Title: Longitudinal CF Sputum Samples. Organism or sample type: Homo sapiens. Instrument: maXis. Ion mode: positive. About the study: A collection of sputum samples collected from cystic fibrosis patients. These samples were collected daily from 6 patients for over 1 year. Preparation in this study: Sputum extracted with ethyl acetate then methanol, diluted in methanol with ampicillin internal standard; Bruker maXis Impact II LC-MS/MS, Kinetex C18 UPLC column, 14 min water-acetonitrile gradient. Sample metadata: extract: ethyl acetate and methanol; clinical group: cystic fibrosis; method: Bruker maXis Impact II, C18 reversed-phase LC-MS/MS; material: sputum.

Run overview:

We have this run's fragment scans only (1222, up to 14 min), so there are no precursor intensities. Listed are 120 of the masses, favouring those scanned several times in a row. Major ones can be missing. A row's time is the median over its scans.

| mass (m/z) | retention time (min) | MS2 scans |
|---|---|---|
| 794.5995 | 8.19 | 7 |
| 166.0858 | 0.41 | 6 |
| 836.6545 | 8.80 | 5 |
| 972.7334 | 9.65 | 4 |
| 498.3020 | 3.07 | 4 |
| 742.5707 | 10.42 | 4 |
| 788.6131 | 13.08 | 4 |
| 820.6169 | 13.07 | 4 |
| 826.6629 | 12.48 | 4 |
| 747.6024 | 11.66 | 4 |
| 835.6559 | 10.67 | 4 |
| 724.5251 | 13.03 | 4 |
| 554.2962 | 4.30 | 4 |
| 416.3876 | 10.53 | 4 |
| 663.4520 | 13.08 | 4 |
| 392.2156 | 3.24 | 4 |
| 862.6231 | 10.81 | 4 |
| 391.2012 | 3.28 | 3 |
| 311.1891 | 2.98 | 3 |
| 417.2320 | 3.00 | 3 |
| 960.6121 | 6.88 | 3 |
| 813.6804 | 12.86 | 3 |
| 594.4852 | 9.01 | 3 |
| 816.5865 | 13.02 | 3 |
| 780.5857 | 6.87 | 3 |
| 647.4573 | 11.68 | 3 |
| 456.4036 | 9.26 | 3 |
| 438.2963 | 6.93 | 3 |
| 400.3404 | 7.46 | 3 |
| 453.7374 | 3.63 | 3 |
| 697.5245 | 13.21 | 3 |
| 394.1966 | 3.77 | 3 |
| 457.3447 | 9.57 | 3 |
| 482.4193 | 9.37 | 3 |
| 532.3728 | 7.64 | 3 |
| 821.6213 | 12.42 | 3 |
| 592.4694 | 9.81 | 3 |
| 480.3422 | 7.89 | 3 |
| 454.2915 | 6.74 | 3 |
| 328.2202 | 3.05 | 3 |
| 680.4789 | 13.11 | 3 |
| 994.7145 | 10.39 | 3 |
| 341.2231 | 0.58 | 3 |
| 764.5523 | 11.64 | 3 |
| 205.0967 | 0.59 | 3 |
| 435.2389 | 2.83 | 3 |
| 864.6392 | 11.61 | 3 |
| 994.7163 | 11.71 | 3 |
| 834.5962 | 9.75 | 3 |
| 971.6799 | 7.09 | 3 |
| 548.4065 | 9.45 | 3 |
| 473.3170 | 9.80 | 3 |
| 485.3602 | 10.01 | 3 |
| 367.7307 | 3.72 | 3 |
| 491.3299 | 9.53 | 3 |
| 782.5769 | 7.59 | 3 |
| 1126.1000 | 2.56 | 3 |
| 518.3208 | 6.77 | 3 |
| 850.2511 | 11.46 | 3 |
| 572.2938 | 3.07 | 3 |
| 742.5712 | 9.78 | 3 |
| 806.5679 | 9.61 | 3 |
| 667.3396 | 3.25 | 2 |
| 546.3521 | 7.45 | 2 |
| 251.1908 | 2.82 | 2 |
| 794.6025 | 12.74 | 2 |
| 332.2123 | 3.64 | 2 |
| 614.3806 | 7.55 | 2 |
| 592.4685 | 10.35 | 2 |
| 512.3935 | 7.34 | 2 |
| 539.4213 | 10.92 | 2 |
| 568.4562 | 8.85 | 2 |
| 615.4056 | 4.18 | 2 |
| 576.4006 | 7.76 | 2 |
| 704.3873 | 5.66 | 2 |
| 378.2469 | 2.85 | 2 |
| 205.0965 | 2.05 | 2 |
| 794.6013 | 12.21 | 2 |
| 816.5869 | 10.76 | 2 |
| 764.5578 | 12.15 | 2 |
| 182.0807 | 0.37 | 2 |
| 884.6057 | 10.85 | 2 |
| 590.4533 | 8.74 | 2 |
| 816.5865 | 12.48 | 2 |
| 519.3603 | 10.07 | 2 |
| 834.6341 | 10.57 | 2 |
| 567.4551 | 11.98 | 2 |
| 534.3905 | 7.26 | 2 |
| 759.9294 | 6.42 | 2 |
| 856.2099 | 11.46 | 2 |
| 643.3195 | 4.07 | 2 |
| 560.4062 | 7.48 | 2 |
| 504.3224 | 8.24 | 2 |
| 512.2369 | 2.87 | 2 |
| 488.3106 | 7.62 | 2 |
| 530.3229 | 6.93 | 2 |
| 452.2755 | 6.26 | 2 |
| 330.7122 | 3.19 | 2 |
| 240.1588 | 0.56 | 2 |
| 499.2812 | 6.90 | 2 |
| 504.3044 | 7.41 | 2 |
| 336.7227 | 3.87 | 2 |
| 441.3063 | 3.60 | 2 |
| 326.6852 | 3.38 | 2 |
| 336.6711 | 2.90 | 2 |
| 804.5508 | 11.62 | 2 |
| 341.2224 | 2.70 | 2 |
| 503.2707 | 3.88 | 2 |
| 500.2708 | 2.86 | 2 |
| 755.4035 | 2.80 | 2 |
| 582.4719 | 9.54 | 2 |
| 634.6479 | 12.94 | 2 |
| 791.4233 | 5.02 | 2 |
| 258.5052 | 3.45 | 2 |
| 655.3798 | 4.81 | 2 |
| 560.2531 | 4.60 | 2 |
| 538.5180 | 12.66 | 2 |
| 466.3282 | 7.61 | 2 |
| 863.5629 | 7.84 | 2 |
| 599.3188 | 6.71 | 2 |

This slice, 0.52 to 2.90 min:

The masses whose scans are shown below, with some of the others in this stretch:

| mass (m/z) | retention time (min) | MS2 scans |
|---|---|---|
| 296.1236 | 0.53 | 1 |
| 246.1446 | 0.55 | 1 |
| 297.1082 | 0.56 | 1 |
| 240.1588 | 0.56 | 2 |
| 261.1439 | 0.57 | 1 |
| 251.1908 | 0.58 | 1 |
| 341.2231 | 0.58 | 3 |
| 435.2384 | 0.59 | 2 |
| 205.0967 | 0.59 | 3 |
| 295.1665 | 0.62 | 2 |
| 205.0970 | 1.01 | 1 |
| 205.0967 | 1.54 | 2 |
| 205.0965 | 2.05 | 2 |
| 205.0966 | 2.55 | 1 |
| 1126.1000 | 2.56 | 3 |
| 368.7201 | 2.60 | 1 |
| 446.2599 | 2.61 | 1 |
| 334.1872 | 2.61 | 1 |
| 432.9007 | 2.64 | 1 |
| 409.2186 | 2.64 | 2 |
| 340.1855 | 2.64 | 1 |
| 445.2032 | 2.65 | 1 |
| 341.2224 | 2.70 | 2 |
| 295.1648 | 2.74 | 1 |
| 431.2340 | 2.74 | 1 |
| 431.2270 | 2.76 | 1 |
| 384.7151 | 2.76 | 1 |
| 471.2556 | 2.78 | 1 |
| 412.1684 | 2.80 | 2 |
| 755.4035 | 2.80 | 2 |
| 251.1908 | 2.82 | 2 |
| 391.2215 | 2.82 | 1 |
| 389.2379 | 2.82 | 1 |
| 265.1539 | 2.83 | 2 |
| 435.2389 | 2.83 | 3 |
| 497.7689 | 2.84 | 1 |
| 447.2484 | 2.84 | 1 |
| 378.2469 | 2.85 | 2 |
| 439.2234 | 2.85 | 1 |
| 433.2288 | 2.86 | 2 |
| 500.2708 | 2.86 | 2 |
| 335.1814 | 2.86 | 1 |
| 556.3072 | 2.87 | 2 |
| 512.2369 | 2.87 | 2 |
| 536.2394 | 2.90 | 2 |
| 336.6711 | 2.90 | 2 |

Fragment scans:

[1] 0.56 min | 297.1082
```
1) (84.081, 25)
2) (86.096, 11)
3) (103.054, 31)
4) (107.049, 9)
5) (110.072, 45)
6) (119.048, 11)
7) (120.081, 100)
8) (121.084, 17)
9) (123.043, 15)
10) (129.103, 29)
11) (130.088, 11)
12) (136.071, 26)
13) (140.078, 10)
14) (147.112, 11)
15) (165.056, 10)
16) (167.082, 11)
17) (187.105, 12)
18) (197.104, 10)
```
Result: Likely formula C13H16N2O6 ([M+H]+, ion C13H17N2O6+). A better scan would help confirm this. (p = 0.74).
Fragment ions:
84.081 = C5H10N+
86.096 = C5H12N+
103.054 = C8H7+
107.049 = C7H7O+
119.048 = C8H7O+
120.081 = C8H10N+
123.043 = C7H7O2+
129.103 = C6H13N2O+
197.104 = C10H15NO3+•

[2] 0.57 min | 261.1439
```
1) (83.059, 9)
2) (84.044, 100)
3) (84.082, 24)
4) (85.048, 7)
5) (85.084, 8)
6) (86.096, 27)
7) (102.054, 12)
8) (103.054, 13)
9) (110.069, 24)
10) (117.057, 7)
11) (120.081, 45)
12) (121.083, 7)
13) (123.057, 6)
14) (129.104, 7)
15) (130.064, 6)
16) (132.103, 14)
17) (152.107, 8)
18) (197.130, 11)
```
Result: Likely formula C11H20N2O5 ([M+H]+, ion C11H21N2O5+). (p = 0.92). Likely class: Carboxylic acids and derivatives. A better scan would help confirm this.
Ranked candidates for C11H20N2O5 [M+H]+:
Glu-Leu, CC(C)CC(NC(=O)C(N)CCC(=O)O)C(=O)O, p=0.45
glutamylisoleucine, CCC(C)C(NC(=O)C(N)CCC(=O)O)C(=O)O, p=0.04
something else, p=0.51
Fragment ions:
84.044 = C4H6NO+
86.096 = C5H12N+
102.054 = C4H8NO2+
103.054 = C8H7+
120.081 = C8H10N+
152.107 = C9H14NO+

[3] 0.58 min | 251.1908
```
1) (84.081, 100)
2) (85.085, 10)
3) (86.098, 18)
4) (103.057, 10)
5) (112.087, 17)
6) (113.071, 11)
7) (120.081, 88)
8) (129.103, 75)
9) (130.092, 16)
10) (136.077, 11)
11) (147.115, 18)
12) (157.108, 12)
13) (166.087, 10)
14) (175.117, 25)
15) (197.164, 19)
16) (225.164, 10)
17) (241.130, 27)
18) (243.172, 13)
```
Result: No annotation.

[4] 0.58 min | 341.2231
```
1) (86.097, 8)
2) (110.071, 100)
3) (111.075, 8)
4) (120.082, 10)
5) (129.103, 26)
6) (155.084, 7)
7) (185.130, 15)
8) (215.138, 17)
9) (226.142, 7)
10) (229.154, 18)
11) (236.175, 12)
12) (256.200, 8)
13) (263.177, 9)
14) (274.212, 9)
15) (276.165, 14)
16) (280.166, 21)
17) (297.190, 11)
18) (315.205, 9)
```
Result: By mass alone: 110.071 C5H8N3+. Often a marker: 110.071 (histidine immonium); isomers are possible.

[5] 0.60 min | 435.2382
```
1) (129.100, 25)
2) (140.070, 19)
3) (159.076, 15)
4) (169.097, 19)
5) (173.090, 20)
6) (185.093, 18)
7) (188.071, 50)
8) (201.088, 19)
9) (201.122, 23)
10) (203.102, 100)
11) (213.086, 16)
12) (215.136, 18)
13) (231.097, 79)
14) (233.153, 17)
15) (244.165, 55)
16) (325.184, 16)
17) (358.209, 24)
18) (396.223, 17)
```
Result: By mass alone: 169.097 C8H13N2O2+, 159.076 C6H11N2O3+, 140.070 C7H10NO2+.

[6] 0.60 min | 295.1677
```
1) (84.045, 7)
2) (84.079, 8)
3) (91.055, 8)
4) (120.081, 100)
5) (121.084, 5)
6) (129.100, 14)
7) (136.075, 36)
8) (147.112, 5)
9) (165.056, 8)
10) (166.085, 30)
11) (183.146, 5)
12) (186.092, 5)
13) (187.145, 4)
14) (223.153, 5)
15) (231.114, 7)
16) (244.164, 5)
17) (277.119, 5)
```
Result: Candidate ion formulas, none certain: C12H27N2O4S+ 0.09. By mass alone: 120.081 C8H10N+, 84.045 C4H6NO+. Often a marker: 120.081 (phenylalanine immonium); isomers are possible.

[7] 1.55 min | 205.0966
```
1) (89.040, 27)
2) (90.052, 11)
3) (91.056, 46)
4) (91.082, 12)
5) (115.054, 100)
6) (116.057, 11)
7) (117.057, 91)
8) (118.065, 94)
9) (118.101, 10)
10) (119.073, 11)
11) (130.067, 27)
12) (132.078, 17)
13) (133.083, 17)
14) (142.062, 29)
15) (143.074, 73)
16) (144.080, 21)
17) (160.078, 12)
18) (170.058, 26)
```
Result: Likely Tryptophan, NC(Cc1c[nH]c2ccccc12)C(=O)O (C11H12N2O2, [M+H]+). (p = 0.79). Likely class: Indoles and derivatives. A better scan would help confirm this.
Ranked candidates for C11H12N2O2 [M+H]+:
Tryptophan, NC(Cc1c[nH]c2ccccc12)C(=O)O, p=0.79
something else, p=0.21
Fragment ions:
115.054 = C9H7+ (C2H6N2O2 lost)
117.057 = C8H7N+•
118.065 = C8H8N+ (piece *c1c[nH]c2ccccc12)
119.073 = C8H9N+•
143.074 = C10H9N+•
144.080 = C10H10N+ (CH3NO2 lost)

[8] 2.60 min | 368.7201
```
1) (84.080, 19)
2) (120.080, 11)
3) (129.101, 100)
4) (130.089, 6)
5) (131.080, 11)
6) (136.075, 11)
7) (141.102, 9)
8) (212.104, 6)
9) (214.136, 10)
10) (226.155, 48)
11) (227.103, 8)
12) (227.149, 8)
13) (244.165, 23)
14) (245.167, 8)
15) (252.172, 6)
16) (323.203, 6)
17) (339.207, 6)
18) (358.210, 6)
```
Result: By mass alone: 141.102 C7H13N2O+, 120.080 C8H10N+.

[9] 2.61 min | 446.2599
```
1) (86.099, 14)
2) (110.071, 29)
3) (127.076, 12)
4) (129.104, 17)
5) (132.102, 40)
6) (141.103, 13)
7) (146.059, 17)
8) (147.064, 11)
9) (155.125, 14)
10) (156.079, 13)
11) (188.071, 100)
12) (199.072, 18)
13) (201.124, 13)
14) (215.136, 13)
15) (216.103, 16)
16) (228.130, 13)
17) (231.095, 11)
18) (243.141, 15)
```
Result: By mass alone: 132.102 C6H14NO2+, 110.071 C5H8N3+. Often a marker: 110.071 (histidine immonium); isomers are possible.

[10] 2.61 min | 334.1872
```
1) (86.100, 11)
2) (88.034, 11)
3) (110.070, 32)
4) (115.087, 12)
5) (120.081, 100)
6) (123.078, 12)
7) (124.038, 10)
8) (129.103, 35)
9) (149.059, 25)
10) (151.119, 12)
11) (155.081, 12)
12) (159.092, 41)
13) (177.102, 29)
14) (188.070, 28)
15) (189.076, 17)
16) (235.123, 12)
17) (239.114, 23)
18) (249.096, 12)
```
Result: By mass alone: 159.092 C10H11N2+, 155.081 C7H11N2O2+, 115.087 C5H11N2O+, 110.070 C5H8N3+. Often a marker: 159.092 (tryptophan immonium), 110.070 (histidine immonium); isomers are possible.

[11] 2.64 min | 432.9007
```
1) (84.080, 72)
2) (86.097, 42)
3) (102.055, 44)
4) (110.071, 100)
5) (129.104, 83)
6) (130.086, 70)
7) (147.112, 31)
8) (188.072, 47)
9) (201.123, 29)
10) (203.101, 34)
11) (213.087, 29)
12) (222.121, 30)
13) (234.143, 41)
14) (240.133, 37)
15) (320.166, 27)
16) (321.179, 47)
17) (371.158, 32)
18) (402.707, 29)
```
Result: By mass alone: 130.086 C6H12NO2+, 110.071 C5H8N3+, 102.055 C4H8NO2+, 84.080 C5H10N+. Often a marker: 110.071 (histidine immonium), 84.080 (lysine or pipecolate immonium); isomers are possible.

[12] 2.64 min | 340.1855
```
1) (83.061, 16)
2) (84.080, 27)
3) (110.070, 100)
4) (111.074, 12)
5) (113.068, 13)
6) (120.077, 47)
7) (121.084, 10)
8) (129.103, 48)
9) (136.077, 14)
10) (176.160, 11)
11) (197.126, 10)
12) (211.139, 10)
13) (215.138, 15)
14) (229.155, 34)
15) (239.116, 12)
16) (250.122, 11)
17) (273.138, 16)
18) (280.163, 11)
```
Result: By mass alone: 84.080 C5H10N+. Often a marker: 84.080 (lysine or pipecolate immonium); isomers are possible.

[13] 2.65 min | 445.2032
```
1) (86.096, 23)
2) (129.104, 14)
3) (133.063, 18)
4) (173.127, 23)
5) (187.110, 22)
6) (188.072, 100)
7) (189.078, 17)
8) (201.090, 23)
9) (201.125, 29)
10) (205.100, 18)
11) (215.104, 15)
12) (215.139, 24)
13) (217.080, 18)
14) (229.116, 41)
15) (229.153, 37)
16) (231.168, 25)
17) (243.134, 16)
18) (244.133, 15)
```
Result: By mass alone: 86.096 C5H12N+. Often a marker: 86.096 (leucine or isoleucine immonium); isomers are possible.

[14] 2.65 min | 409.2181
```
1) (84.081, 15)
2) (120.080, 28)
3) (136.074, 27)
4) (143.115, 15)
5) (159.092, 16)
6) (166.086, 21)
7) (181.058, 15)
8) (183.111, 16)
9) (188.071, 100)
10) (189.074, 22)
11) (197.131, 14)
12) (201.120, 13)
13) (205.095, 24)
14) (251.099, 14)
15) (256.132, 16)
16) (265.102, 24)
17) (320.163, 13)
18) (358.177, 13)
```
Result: By mass alone: 166.086 C9H12NO2+, 120.080 C8H10N+. Often a marker: 120.080 (phenylalanine immonium); isomers are possible.

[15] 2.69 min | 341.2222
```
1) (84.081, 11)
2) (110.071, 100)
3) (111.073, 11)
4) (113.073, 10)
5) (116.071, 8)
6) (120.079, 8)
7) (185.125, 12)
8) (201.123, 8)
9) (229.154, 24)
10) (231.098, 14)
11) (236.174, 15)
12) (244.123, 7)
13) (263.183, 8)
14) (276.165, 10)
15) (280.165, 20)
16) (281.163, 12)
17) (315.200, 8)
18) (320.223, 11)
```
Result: By mass alone: 110.071 C5H8N3+. Often a marker: 110.071 (histidine immonium); isomers are possible.

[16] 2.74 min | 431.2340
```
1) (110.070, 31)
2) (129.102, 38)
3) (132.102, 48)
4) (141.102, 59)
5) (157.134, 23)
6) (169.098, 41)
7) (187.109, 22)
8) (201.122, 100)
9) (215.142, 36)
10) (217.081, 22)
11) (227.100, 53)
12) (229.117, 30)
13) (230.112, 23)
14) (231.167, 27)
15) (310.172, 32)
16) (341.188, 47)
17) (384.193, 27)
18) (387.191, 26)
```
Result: By mass alone: 141.102 C7H13N2O+, 132.102 C6H14NO2+, 129.102 C6H13N2O+.

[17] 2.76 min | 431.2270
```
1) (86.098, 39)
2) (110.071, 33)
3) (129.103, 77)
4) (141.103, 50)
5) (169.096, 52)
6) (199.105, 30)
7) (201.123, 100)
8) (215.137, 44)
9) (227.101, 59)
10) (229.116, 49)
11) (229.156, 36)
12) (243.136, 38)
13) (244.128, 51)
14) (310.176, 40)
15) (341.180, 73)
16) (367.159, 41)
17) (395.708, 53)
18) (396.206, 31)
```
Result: By mass alone: 169.096 C8H13N2O2+, 110.071 C5H8N3+. Often a marker: 110.071 (histidine immonium); isomers are possible.

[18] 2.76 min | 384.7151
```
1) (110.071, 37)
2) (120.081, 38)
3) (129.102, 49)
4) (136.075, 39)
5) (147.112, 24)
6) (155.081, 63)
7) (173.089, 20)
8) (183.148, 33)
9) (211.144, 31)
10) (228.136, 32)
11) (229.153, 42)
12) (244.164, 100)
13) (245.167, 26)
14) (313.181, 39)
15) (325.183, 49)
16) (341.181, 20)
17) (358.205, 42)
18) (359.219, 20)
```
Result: By mass alone: 155.081 C7H11N2O2+, 147.112 C6H15N2O2+, 136.075 C8H10NO+, 129.102 C6H13N2O+, 110.071 C5H8N3+. Often a marker: 136.075 (tyrosine immonium), 110.071 (histidine immonium); isomers are possible.

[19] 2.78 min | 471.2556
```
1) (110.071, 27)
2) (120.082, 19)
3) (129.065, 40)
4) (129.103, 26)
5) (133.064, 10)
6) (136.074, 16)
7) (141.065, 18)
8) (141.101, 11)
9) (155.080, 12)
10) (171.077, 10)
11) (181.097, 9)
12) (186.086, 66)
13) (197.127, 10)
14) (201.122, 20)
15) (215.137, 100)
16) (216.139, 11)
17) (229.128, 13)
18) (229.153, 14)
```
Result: Best ion formula, uncertain: C20H35N6O7+. A better scan would help confirm this. (p = 0.74).
Fragment ions:
110.071 = C5H8N3+
129.065 = C5H9N2O2+
129.103 = C6H13N2O+
133.064 = C9H9O+
136.074 = C6H8N4+•
141.065 = C6H9N2O2+
141.101 = C7H13N2O+
155.080 = C7H11N2O2+
171.077 = C7H11N2O3+
181.097 = C9H13N2O2+
186.086 = C7H12N3O3+
197.127 = C10H17N2O2+
229.153 = C11H21N2O3+

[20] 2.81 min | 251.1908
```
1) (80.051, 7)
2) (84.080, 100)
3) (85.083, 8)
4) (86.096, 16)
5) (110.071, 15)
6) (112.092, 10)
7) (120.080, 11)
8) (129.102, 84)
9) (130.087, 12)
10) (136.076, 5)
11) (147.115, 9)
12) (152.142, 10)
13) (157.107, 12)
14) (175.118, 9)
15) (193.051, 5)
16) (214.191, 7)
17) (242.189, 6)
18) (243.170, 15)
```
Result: By mass alone: 86.096 C5H12N+. Often a marker: 86.096 (leucine or isoleucine immonium); isomers are possible.

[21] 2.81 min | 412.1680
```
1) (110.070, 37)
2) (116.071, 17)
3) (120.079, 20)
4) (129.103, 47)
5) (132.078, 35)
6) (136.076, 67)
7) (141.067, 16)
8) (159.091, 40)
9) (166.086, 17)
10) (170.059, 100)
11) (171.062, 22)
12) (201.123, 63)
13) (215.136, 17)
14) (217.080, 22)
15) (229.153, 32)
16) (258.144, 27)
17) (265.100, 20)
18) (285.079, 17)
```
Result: By mass alone: 166.086 C9H12NO2+, 159.091 C10H11N2+. Often a marker: 159.091 (tryptophan immonium); isomers are possible.

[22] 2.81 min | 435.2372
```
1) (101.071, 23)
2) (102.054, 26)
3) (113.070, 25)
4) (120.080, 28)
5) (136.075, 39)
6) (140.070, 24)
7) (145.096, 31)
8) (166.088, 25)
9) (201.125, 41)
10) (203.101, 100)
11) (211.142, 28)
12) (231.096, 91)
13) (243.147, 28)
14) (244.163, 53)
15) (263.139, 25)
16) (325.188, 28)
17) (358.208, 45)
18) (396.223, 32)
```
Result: By mass alone: 136.075 C8H10NO+, 101.071 C4H9N2O+. Often a marker: 136.075 (tyrosine immonium); isomers are possible.

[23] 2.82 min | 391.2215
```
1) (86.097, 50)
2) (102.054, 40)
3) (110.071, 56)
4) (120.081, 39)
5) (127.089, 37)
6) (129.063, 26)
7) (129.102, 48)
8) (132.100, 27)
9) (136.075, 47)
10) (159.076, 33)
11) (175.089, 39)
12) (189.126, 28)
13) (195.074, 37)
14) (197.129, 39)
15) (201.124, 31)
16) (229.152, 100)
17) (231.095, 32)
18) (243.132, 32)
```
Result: By mass alone: 159.076 C6H11N2O3+, 129.102 C6H13N2O+, 110.071 C5H8N3+, 102.054 C4H8NO2+. Often a marker: 110.071 (histidine immonium); isomers are possible.

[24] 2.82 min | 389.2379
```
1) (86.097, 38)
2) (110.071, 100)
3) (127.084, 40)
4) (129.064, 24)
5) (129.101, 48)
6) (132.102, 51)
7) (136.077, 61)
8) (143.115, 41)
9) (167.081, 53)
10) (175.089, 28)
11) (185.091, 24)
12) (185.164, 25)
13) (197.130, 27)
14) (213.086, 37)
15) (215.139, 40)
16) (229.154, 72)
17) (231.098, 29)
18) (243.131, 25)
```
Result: By mass alone: 167.081 C8H11N2O2+, 110.071 C5H8N3+. Often a marker: 110.071 (histidine immonium); isomers are possible.

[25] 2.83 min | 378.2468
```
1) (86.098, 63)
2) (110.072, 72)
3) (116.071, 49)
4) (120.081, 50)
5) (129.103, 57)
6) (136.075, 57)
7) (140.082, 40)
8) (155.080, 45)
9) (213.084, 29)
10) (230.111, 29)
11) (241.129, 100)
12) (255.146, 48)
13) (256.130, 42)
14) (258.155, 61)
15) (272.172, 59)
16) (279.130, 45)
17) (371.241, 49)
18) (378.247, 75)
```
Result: By mass alone: 136.075 C8H10NO+, 120.081 C8H10N+. Often a marker: 136.075 (tyrosine immonium), 120.081 (phenylalanine immonium); isomers are possible.

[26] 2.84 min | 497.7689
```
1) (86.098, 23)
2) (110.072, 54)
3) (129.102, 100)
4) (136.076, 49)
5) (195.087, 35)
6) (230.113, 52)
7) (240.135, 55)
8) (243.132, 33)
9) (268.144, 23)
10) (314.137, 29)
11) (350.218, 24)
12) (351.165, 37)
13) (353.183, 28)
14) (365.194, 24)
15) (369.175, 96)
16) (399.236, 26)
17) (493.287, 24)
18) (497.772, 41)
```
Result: By mass alone: 129.102 C6H13N2O+.

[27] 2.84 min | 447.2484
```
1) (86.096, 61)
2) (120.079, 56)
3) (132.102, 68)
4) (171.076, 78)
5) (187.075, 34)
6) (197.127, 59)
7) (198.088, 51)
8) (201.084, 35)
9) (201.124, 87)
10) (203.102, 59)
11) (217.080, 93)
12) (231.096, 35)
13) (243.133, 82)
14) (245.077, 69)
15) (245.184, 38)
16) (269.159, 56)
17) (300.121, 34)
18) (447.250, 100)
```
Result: By mass alone: 171.076 C7H11N2O3+, 86.096 C5H12N+.

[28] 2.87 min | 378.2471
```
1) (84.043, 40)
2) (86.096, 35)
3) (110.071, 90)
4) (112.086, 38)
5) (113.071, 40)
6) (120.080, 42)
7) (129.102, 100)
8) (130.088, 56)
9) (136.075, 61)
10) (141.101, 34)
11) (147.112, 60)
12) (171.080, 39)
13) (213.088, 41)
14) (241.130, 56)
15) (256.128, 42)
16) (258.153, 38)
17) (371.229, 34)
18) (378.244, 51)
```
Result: By mass alone: 171.080 C12H11O+, 129.102 C6H13N2O+, 120.080 C8H10N+, 113.071 C5H9N2O+, 110.071 C5H8N3+, 86.096 C5H12N+. Often a marker: 120.080 (phenylalanine immonium), 110.071 (histidine immonium), 86.096 (leucine or isoleucine immonium); isomers are possible.

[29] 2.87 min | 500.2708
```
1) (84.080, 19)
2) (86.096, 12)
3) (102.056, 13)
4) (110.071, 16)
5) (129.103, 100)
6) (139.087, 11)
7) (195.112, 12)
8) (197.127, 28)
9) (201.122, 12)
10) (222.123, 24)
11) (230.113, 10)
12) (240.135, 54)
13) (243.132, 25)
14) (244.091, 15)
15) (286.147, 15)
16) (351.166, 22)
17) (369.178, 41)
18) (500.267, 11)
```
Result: Best ion formula, uncertain: C22H38N5O8+. (p = 0.54).
Fragment ions:
84.080 = C5H10N+
86.096 = C5H12N+
110.071 = C5H8N3+
139.087 = C7H11N2O+
195.112 = C10H15N2O2+
197.127 = C10H17N2O2+
222.123 = C11H16N3O2+
230.113 = C9H16N3O4+
240.135 = C13H20O4+•
243.132 = C9H17N5O3+•
244.091 = C9H14N3O5+
500.267 = C22H38N5O8+ precursor

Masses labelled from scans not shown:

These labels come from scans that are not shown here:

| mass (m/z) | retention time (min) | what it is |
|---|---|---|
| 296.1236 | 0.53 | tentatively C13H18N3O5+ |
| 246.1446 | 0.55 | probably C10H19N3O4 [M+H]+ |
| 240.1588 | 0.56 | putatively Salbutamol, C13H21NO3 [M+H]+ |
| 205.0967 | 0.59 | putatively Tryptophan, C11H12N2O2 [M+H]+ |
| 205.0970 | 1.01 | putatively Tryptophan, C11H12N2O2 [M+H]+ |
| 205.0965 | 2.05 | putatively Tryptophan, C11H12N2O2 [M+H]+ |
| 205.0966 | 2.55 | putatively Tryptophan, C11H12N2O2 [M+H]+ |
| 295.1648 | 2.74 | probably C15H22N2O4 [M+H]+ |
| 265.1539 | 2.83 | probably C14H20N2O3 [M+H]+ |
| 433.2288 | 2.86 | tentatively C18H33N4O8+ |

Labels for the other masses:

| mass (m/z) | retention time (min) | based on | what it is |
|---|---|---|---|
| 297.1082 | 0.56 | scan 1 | probably C13H16N2O6 [M+H]+ |
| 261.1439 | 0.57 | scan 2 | probably C11H20N2O5 [M+H]+ |
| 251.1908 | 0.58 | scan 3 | unlabelled |
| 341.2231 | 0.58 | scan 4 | unlabelled |
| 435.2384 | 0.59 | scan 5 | unlabelled |
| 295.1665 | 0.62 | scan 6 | unlabelled |
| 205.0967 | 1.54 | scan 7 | likely Tryptophan, C11H12N2O2 [M+H]+ |
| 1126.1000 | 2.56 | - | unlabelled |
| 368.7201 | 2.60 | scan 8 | unlabelled |
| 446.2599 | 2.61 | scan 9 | unlabelled |
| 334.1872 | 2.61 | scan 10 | unlabelled |
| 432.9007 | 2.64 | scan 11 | unlabelled |
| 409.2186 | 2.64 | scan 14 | unlabelled |
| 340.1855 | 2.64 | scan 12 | unlabelled |
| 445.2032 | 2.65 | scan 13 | unlabelled |
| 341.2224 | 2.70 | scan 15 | unlabelled |
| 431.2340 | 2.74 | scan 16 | unlabelled |
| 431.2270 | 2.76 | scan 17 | unlabelled |
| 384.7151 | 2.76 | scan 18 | unlabelled |
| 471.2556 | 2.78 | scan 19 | tentatively C20H35N6O7+ |
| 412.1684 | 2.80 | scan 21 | unlabelled |
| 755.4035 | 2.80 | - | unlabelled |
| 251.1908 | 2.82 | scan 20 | unlabelled |
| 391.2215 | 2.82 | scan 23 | unlabelled |
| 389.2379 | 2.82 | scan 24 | unlabelled |
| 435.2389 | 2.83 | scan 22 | unlabelled |
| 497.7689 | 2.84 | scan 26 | unlabelled |
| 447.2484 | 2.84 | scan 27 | unlabelled |
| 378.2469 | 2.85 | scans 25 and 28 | unlabelled |
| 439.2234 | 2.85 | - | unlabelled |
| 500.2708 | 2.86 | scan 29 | tentatively C22H38N5O8+ |
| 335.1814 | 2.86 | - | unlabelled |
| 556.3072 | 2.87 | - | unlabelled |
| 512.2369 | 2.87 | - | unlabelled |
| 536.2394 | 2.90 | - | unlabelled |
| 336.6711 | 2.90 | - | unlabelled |